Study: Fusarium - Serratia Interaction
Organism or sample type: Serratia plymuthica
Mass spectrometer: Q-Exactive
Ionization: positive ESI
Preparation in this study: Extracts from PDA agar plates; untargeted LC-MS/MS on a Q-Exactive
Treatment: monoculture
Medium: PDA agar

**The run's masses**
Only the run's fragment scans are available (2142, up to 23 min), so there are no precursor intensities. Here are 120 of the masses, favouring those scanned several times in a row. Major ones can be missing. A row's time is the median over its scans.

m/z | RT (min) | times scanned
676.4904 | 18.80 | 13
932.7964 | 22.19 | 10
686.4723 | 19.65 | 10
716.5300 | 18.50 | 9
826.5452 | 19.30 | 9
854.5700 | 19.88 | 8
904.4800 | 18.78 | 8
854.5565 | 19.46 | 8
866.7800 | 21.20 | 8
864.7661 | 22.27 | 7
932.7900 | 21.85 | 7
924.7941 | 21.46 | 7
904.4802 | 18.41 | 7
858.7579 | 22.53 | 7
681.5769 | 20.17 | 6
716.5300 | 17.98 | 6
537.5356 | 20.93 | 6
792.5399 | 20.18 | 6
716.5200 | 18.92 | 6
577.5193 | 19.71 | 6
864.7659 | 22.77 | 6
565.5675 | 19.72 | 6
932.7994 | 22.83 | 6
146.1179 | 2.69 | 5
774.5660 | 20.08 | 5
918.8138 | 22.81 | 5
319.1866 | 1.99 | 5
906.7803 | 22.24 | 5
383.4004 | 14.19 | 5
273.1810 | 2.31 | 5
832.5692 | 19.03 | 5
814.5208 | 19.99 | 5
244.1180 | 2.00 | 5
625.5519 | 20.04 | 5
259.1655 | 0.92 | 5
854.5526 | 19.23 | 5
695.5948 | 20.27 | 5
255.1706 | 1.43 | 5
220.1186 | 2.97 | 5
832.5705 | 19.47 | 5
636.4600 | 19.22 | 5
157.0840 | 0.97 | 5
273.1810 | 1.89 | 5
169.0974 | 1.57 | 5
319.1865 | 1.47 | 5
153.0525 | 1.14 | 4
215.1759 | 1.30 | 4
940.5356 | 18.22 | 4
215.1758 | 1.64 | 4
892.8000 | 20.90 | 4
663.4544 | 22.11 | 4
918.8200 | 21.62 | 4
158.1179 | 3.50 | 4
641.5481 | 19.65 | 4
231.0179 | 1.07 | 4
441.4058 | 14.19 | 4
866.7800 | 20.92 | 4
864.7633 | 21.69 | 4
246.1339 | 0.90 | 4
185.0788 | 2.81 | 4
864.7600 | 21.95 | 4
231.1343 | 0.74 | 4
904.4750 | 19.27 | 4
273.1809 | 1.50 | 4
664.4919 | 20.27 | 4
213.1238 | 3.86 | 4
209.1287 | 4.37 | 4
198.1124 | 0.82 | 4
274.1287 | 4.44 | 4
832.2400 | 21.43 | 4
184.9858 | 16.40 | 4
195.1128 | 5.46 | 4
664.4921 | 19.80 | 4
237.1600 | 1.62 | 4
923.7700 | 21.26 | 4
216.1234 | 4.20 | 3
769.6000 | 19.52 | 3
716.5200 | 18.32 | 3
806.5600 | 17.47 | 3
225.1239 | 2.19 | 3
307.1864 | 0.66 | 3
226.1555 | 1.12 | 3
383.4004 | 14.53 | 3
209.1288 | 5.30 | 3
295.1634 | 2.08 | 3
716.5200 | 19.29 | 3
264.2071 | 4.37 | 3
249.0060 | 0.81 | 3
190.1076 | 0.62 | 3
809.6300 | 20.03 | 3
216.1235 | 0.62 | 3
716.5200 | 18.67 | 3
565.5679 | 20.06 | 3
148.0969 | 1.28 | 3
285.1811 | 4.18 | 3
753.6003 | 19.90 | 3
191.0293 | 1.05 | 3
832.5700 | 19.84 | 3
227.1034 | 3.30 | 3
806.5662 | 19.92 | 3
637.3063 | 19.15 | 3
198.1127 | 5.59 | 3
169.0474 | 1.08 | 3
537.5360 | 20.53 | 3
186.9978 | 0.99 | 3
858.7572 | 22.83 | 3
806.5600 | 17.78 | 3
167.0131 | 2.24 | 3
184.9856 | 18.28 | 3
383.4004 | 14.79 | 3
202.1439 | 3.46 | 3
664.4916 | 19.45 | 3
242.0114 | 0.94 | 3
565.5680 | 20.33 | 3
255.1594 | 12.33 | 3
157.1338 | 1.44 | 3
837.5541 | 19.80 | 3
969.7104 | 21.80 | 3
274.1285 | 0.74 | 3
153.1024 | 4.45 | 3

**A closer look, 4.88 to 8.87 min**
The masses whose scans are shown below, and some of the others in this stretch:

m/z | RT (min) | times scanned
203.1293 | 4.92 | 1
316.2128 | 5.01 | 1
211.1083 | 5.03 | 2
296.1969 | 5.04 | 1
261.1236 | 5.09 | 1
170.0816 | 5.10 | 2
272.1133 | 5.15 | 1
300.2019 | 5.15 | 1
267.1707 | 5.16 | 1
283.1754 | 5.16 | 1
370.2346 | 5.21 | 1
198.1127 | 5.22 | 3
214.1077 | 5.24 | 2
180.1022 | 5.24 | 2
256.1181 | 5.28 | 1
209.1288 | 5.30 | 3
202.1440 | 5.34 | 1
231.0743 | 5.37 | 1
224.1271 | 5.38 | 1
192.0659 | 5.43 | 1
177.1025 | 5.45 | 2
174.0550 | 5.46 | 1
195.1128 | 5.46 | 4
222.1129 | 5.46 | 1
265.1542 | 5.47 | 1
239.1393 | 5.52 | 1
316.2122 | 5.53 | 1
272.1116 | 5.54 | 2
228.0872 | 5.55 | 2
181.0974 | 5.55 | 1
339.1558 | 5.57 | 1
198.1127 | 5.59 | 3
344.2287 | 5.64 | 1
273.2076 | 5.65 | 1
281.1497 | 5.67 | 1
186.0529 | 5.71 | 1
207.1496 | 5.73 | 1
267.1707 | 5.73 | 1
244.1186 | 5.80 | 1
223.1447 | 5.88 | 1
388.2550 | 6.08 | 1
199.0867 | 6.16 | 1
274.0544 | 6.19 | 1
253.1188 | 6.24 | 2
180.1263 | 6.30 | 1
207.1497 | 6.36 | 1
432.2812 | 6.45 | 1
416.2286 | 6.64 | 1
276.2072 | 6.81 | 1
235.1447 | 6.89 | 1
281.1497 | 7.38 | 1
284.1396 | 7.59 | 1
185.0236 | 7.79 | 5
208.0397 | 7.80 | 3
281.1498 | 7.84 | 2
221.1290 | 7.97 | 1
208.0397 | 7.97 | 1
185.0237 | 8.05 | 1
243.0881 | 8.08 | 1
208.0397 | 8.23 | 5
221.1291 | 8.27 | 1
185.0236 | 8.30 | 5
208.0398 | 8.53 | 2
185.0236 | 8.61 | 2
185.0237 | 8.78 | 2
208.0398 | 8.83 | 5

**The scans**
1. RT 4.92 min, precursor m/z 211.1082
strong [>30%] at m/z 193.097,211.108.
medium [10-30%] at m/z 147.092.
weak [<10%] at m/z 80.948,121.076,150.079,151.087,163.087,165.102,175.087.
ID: C10H15N2O3+; most likely C10H14N2O3 as [M+H]+. No structure assigned.
Annotated peaks:
- 211.108 C10H15N2O3+ (precursor)
- 193.097 C10H13N2O2+ (H2O lost)
- 165.102 C9H13N2O+ (CH2O2 lost)
- 163.087 C9H11N2O+ (CH4O2 lost)
- 147.092 C9H11N2+ (CH2O2 + H2O lost)
- 121.076 C7H9N2+ (C3H6O3 lost)

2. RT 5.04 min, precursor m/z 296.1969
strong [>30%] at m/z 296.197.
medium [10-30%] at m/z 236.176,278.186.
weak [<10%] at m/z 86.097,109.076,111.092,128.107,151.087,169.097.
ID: C15H26N3O3+; most likely C15H25N3O3 as [M+H]+. No structure assigned.
Annotated peaks:
- 296.197 C15H26N3O3+ (precursor)
- 278.186 C15H24N3O2+ (H2O lost)
- 236.176 C13H22N3O+ (C2H4O2 lost)
- 151.087 C8H11N2O+
- 128.107 C7H14NO+
- 111.092 C6H11N2+
- 109.076 C6H9N2+
- 86.097 C5H12N+

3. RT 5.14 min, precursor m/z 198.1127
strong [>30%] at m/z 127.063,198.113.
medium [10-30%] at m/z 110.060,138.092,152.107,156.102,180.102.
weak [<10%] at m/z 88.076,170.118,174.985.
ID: C10H16NO3+; most likely C10H15NO3 as [M+H]+. No structure assigned.
Annotated peaks:
- 198.113 C10H16NO3+ (precursor)
- 180.102 C10H14NO2+ (H2O lost)
- 170.118 C9H16NO2+ (CO lost)
- 156.102 C8H14NO2+ (C2H2O lost)
- 152.107 C9H14NO+ (CH2O2 lost)
- 138.092 C8H12NO+ (C2H4O2 lost)
- 110.060 C6H8NO+ (C4H8O2 lost)
- 88.076 C4H10NO+

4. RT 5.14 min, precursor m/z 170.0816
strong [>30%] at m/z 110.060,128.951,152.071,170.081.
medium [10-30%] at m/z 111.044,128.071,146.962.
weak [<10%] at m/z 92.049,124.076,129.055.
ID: Composition C8H12NO3+; not identified further.
Annotated peaks:
- 170.081 C8H12NO3+ (precursor)
- 152.071 C8H10NO2+ (H2O lost)
- 129.055 C6H9O3+ (C2H3N lost)
- 128.071 C6H10NO2+ (C2H2O lost)
- 124.076 C7H10NO+ (CH2O2 lost)
- 111.044 C6H7O2+ (C2H5NO lost)
- 110.060 C6H8NO+ (C2H4O2 lost)

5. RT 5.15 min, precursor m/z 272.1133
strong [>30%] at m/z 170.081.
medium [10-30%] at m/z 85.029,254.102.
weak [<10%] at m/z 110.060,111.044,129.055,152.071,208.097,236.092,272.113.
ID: C12H18NO6+; most likely C12H17NO6 as [M+H]+. No structure assigned.
Annotated peaks:
- 272.113 C12H18NO6+ (precursor)
- 254.102 C12H16NO5+ (H2O lost)
- 236.092 C12H14NO4+ (2 H2O lost)
- 208.097 C11H14NO3+ (CH2O2 + H2O lost)
- 170.081 C8H12NO3+
- 152.071 C8H10NO2+
- 129.055 C6H9O3+
- 111.044 C6H7O2+
- 110.060 C6H8NO+
- 85.029 C4H5O2+

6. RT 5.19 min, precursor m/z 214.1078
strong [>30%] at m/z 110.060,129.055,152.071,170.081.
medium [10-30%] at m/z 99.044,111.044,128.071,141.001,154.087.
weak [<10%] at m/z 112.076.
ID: Composition C10H16NO4+; not identified further.
Annotated peaks:
- 170.081 C8H12NO3+ (C2H4O lost)
- 154.087 C8H12NO2+ (C2H4O2 lost)
- 152.071 C8H10NO2+ (C2H6O2 lost)
- 129.055 C6H9O3+ (C4H7NO lost)
- 128.071 C6H10NO2+ (C4H6O2 lost)
- 112.076 C6H10NO+
- 111.044 C6H7O2+
- 110.060 C6H8NO+
- 99.044 C5H7O2+

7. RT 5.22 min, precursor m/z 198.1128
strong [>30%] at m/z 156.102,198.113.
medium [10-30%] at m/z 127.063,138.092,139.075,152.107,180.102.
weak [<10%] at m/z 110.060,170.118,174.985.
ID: C10H16NO3+; most likely C10H15NO3 as [M+H]+. No structure assigned.
Annotated peaks:
- 198.113 C10H16NO3+ (precursor)
- 180.102 C10H14NO2+ (H2O lost)
- 170.118 C9H16NO2+ (CO lost)
- 156.102 C8H14NO2+ (C2H2O lost)
- 152.107 C9H14NO+ (CH2O2 lost)
- 139.075 C8H11O2+ (C2H5NO lost)
- 138.092 C8H12NO+ (C2H4O2 lost)
- 110.060 C6H8NO+ (C4H8O2 lost)

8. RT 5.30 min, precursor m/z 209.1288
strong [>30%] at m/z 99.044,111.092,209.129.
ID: Composition C11H17N2O2+; not identified further.
Annotated peaks:
- 209.129 C11H17N2O2+ (precursor)
- 111.092 C6H11N2+ (C5H6O2 lost)
- 99.044 C5H7O2+

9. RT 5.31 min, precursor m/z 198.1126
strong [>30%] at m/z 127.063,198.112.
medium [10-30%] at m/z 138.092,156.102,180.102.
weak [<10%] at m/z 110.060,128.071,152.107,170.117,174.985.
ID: C10H16NO3+; most likely C10H15NO3 as [M+H]+. No structure assigned.
Annotated peaks:
- 198.112 C10H16NO3+ (precursor)
- 180.102 C10H14NO2+ (H2O lost)
- 170.117 C9H16NO2+ (CO lost)
- 156.102 C8H14NO2+ (C2H2O lost)
- 152.107 C9H14NO+ (CH2O2 lost)
- 138.092 C8H12NO+ (C2H4O2 lost)
- 128.071 C6H10NO2+ (C4H6O lost)
- 110.060 C6H8NO+ (C4H8O2 lost)

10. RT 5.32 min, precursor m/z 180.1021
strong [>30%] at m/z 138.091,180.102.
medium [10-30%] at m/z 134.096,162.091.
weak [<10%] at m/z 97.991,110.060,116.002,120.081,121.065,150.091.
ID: Elutes with scan 3, and together they fit one molecule, C10H15NO3, as [M+H]+ there and [M+H-H2O]+ here. So this ion is probably C10H14NO2+.
Annotated peaks:
- 180.102 C10H14NO2+ (precursor)
- 162.091 C10H12NO+ (H2O lost)
- 150.091 C9H12NO+ (CH2O lost)
- 138.091 C8H12NO+ (C2H2O lost)
- 134.096 C9H12N+ (CH2O2 lost)
- 121.065 C8H9O+ (C2H5NO lost)
- 120.081 C8H10N+ (C2H4O2 lost)
- 110.060 C6H8NO+ (C4H6O lost)

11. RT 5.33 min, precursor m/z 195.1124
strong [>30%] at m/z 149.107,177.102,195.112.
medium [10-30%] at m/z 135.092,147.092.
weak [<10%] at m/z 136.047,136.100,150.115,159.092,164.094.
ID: C10H15N2O2+; most likely C10H14N2O2 as [M+H]+. No structure assigned. Likely class: Diazines.
Candidates for C10H14N2O2 [M+H]+, with the chance of each:
- 4-(5,6-dimethylpyrazin-2-yl)but-3-ene-1,2-diol, Cc1ncc(C=CC(O)CO)nc1C: 0.07
- Cc1cnc(C=CC(O)CO)c(C)n1 (in silico): 0.04
- not listed: 0.89
Annotated peaks:
- 195.112 C10H15N2O2+ (precursor)
- 177.102 C10H13N2O+ (H2O lost)
- 159.092 C10H11N2+ (2 H2O lost)
- 149.107 C9H13N2+ (CH2O2 lost)
- 147.092 C9H11N2+ (CH4O2 lost)
- 135.092 C8H11N2+ (C2H4O2 lost)

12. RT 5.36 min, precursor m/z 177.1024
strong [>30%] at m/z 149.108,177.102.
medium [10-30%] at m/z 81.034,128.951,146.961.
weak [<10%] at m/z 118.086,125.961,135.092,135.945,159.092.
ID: Elutes with scan 11, and the two masses fit one molecule, C10H14N2O2, as [M+H]+ there and [M+H-H2O]+ here. The ion is then C10H13N2O+.
Annotated peaks:
- 177.102 C10H13N2O+ (precursor)
- 159.092 C10H11N2+ (H2O lost)
- 149.108 C9H13N2+ (CO lost)
- 135.092 C8H11N2+ (C2H2O lost)
- 81.034 C5H5O+ (C5H8N2 lost)

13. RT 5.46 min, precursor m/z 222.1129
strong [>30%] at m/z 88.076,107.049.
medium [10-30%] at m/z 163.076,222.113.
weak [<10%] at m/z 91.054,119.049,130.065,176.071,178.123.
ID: [M+H]+ of C12H15NO3; a weak lead is 2-(4-hydroxyphenyl)-1-morpholin-4-ylethanone, O=C(Cc1ccc(O)cc1)N1CCOCC1 or something close to it. Likely class: Benzene and substituted derivatives.
Candidates for C12H15NO3 [M+H]+, with the chance of each:
- 2-(4-hydroxyphenyl)-1-morpholin-4-ylethanone, O=C(Cc1ccc(O)cc1)N1CCOCC1: 0.13
- not listed: 0.87
Annotated peaks:
- 222.113 C12H16NO3+ (precursor)
- 176.071 C10H10NO2+ (C2H6O lost)
- 163.076 C10H11O2+ (C2H5NO lost)
- 107.049 C7H7O+
- 88.076 C4H10NO+

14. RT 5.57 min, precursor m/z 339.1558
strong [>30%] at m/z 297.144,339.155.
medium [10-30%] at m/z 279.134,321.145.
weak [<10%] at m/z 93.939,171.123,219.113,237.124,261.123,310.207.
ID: C16H23N2O6+; most likely C16H22N2O6 as [M+H]+. No structure assigned.
Annotated peaks:
- 339.155 C16H23N2O6+ (precursor)
- 321.145 C16H21N2O5+ (H2O lost)
- 297.144 C14H21N2O5+ (C2H2O lost)
- 279.134 C14H19N2O4+ (C2H4O2 lost)
- 261.123 C14H17N2O3+ (C2H6O3 lost)
- 237.124 C12H17N2O3+
- 219.113 C12H15N2O2+

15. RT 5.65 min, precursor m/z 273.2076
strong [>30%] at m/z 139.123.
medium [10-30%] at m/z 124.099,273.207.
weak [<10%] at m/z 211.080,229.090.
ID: C16H25N4+; most likely C16H24N4 as [M+H]+. No structure assigned.
Candidates for C16H24N4 [M+H]+, with the chance of each:
- 3-(4-cyclopropylpiperazin-1-yl)-2-phenylpropanimidamide, N=C(N)C(CN1CCN(C2CC2)CC1)c1ccccc1: 0.13
- N=C(N)C(CN1CCN2CCCC2C1)c1ccccc1: 0.12
- not listed: 0.75
Annotated peaks:
- 273.207 C16H25N4+ (precursor)
- 139.123 C8H15N2+

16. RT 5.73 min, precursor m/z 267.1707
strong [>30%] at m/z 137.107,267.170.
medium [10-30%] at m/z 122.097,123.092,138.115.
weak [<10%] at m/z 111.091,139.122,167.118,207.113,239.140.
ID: Best ion formula, uncertain: C14H23N2O3+.
Annotated peaks:
- 267.170 C14H23N2O3+ (precursor)
- 207.113 C11H15N2O2+ (C3H8O lost)
- 167.118 C9H15N2O+
- 139.122 C8H15N2+
- 137.107 C8H13N2+
- 123.092 C7H11N2+
- 122.097 C8H12N+
- 111.091 C6H11N2+

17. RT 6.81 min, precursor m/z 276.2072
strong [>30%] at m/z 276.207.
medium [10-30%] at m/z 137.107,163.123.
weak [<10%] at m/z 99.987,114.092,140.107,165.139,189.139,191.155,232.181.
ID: Best ion formula, uncertain: C16H26N3O+.
Annotated peaks:
- 276.207 C16H26N3O+ (precursor)
- 232.181 C14H22N3+ (C2H4O lost)
- 191.155 C12H19N2+ (C4H7NO lost)
- 189.139 C12H17N2+ (C4H9NO lost)
- 165.139 C10H17N2+
- 163.123 C10H15N2+
- 140.107 C8H14NO+
- 137.107 C8H13N2+
- 114.092 C6H12NO+

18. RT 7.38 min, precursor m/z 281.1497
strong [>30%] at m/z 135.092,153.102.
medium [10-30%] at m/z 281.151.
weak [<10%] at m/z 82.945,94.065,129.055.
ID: C14H21N2O4+; most likely C14H20N2O4 as [M+H]+. No structure assigned.
Annotated peaks:
- 281.151 C14H21N2O4+ (precursor)
- 153.102 C8H13N2O+
- 135.092 C8H11N2+
- 129.055 C6H9O3+
- 94.065 C6H8N+

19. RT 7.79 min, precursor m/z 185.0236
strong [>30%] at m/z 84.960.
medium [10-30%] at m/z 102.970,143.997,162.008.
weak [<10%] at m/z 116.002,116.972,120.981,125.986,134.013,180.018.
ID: Likely calcium adduct ion: CaC5H9N2O3+.

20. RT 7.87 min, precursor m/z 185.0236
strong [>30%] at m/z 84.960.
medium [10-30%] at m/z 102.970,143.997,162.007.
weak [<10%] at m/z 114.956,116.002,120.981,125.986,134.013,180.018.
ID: Likely calcium adduct ion: CaC5H9N2O3+.

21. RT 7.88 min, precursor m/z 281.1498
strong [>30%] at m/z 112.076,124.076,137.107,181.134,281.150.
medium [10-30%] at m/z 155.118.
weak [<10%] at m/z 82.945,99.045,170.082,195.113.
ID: Ranked ion formulas (unconfirmed): C14H21N2O4+ 0.82. Top candidate: [M+H]+ of C14H20N2O4. If C14H21N2O4+: peaks explained: 195.113 C10H15N2O2+, 181.134 C10H17N2O+, 170.082 C8H12NO3+, 155.118 C8H15N2O+, 137.107 C8H13N2+, 124.076 C7H10NO+, 112.076 C6H10NO+, 99.045 C5H7O2+. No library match.

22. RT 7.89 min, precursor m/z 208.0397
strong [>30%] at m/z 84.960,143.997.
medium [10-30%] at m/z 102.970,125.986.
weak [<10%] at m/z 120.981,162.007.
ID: Likely calcium adduct ion: CaC7H10N3O2+.

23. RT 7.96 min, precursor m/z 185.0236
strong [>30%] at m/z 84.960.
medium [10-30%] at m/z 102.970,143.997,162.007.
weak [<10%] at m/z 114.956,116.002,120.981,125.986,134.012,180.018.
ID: Likely calcium adduct ion: CaC5H9N2O3+.

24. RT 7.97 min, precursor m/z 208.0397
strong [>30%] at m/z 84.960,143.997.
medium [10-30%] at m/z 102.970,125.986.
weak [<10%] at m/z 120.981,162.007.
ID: Likely calcium adduct ion: CaC7H10N3O2+.

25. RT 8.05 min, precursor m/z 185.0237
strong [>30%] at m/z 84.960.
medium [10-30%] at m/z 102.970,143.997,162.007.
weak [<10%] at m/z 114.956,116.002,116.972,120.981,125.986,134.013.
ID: Likely calcium adduct ion: CaC5H9N2O3+.

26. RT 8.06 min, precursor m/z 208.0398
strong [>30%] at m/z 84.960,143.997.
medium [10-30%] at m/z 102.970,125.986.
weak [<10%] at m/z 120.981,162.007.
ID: Likely calcium adduct ion: CaC7H10N3O2+.

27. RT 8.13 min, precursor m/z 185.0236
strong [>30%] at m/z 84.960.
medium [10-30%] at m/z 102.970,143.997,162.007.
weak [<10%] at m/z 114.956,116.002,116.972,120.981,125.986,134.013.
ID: Likely calcium adduct ion: CaC5H9N2O3+.

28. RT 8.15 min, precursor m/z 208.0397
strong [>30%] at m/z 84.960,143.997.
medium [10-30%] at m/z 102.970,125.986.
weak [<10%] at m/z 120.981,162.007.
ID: Likely calcium adduct ion: CaC7H10N3O2+.

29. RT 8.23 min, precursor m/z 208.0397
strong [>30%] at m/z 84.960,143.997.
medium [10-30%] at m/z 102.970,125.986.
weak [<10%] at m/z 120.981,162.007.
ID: Likely calcium adduct ion: CaC7H10N3O2+.

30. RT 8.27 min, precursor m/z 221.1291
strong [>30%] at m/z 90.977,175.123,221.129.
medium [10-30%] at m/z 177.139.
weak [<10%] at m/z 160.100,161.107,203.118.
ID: C12H17N2O2+; most likely C12H16N2O2 as [M+H]+. No structure assigned.
Annotated peaks:
- 221.129 C12H17N2O2+ (precursor)
- 203.118 C12H15N2O+ (H2O lost)
- 177.139 C11H17N2+ (CO2 lost)
- 175.123 C11H15N2+ (CH2O2 lost)

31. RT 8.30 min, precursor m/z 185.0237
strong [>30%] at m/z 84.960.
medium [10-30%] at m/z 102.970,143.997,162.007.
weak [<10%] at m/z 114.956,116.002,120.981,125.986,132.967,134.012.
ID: Likely calcium adduct ion: CaC5H9N2O3+.

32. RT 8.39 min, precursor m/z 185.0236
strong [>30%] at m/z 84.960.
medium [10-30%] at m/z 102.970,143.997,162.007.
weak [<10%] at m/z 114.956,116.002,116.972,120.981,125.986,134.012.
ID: Likely calcium adduct ion: CaC5H9N2O3+.

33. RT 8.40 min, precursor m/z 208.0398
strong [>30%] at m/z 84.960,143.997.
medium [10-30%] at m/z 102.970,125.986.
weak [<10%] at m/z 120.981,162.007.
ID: Likely calcium adduct ion: CaC7H10N3O2+.

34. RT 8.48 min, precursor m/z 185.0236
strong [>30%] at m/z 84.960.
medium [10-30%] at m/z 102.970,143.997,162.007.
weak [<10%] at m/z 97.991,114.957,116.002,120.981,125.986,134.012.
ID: Likely calcium adduct ion: CaC5H9N2O3+.

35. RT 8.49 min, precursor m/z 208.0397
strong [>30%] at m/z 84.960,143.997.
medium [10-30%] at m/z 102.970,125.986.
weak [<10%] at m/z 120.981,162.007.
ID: Likely calcium adduct ion: CaC7H10N3O2+.

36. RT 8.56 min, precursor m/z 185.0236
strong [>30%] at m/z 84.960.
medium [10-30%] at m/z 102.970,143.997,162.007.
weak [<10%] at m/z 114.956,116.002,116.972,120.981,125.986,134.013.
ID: Likely calcium adduct ion: CaC5H9N2O3+.

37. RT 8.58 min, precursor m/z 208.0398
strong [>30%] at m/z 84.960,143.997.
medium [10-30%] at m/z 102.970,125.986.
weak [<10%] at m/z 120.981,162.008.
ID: Likely calcium adduct ion: CaC7H10N3O2+.

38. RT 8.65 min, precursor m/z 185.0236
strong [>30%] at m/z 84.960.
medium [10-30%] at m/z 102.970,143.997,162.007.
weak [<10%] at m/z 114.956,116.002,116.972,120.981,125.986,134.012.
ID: Likely calcium adduct ion: CaC5H9N2O3+.

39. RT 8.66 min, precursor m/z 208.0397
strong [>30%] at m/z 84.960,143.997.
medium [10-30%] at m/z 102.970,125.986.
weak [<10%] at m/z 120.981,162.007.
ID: Likely calcium adduct ion: CaC7H10N3O2+.

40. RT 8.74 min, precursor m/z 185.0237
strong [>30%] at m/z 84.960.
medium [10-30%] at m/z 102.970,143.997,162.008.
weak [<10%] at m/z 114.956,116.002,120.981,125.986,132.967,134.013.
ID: Likely calcium adduct ion: CaC5H9N2O3+.

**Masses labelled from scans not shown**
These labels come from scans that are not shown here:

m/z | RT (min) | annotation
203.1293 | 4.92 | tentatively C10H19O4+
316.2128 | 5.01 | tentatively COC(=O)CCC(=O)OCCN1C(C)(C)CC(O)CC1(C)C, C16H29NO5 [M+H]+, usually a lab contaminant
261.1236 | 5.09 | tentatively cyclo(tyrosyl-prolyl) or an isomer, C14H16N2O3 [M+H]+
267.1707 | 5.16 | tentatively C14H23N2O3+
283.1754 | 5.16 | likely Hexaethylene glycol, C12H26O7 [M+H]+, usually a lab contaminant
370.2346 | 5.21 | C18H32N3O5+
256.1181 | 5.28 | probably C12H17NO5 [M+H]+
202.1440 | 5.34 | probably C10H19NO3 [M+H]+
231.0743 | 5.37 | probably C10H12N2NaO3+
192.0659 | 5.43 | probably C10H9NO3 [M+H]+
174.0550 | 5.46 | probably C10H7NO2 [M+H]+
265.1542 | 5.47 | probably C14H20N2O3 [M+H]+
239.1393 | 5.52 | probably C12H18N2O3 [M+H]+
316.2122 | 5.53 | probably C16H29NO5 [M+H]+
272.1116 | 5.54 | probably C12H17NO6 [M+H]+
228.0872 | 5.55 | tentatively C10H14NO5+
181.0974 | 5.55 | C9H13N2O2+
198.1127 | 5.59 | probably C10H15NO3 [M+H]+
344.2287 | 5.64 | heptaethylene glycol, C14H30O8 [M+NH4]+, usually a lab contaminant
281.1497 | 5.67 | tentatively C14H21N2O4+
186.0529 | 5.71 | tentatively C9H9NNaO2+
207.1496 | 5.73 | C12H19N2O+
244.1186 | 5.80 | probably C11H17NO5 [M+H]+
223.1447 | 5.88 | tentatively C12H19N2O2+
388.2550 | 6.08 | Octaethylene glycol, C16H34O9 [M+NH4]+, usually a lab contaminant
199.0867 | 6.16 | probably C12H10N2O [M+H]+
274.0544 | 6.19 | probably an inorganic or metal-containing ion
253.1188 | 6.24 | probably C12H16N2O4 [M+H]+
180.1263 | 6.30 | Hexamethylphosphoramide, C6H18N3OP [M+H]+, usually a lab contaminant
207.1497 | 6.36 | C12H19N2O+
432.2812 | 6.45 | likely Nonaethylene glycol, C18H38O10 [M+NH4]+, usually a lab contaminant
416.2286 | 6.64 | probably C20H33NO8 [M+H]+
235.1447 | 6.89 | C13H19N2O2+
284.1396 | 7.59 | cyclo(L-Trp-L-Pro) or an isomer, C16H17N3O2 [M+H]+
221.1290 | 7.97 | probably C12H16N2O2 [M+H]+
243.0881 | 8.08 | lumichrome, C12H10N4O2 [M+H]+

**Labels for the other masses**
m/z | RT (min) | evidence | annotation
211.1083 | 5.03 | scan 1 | probably C10H14N2O3 [M+H]+
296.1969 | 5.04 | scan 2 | probably C15H25N3O3 [M+H]+
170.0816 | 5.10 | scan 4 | C8H12NO3+
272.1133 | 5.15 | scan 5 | probably C12H17NO6 [M+H]+
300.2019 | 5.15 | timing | probably [M+NH4]+ of the molecule that gives 283.1754 (likely Hexaethylene glycol), usually a lab contaminant
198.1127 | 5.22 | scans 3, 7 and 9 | probably C10H15NO3 [M+H]+
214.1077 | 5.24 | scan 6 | C10H16NO4+
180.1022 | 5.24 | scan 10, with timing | probably [M+H-H2O]+ of the molecule that gives 198.1127 (C10H15NO3)
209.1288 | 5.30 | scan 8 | C11H17N2O2+
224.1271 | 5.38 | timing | probably [M+Na]+ of the molecule that gives 202.1440 (C10H19NO3)
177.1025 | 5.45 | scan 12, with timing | probably [M+H-H2O]+ of the molecule that gives 195.1128 (C10H14N2O2)
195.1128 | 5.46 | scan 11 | probably C10H14N2O2 [M+H]+
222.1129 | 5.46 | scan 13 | tentatively 2-(4-hydroxyphenyl)-1-morpholin-4-ylethanone or an isomer, C12H15NO3 [M+H]+
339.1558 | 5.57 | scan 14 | probably C16H22N2O6 [M+H]+
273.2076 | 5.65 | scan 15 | probably C16H24N4 [M+H]+
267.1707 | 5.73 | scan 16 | tentatively C14H23N2O3+
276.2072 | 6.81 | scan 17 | tentatively C16H26N3O+
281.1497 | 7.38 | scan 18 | probably C14H20N2O4 [M+H]+
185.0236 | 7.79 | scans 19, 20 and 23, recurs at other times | probably a calcium adduct ion (perhaps background, or a peak's tail)
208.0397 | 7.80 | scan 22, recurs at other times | probably a calcium adduct ion (perhaps background, or a peak's tail)
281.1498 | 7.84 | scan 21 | unassigned
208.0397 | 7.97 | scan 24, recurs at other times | probably a calcium adduct ion (perhaps background, or a peak's tail)
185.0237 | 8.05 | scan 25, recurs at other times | probably a calcium adduct ion (perhaps background, or a peak's tail)
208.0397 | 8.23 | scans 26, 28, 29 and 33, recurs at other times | probably a calcium adduct ion (perhaps background, or a peak's tail)
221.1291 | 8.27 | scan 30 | probably C12H16N2O2 [M+H]+
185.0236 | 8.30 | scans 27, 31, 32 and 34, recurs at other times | probably a calcium adduct ion (perhaps background, or a peak's tail)
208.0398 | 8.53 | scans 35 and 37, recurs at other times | probably a calcium adduct ion (perhaps background, or a peak's tail)
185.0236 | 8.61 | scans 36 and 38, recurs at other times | probably a calcium adduct ion (perhaps background, or a peak's tail)
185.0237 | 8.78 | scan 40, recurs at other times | probably a calcium adduct ion (perhaps background, or a peak's tail)
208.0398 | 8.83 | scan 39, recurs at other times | probably a calcium adduct ion (perhaps background, or a peak's tail)

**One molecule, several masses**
- At 5.16 min, 2 masses probably come from one molecule, likely Hexaethylene glycol (C12H26O7), usually a lab contaminant: 283.1754 [M+H]+ and 300.2019 [M+NH4]+.
- At 5.22 min, 2 masses probably come from one molecule, C10H15NO3: 198.1127 [M+H]+ and 180.1022 [M+H-H2O]+.
- At 5.34 min, 2 masses probably come from one molecule, C10H19NO3: 202.1440 [M+H]+ and 224.1271 [M+Na]+.
- At 5.46 min, 2 masses probably come from one molecule, C10H14N2O2: 195.1128 [M+H]+ and 177.1025 [M+H-H2O]+.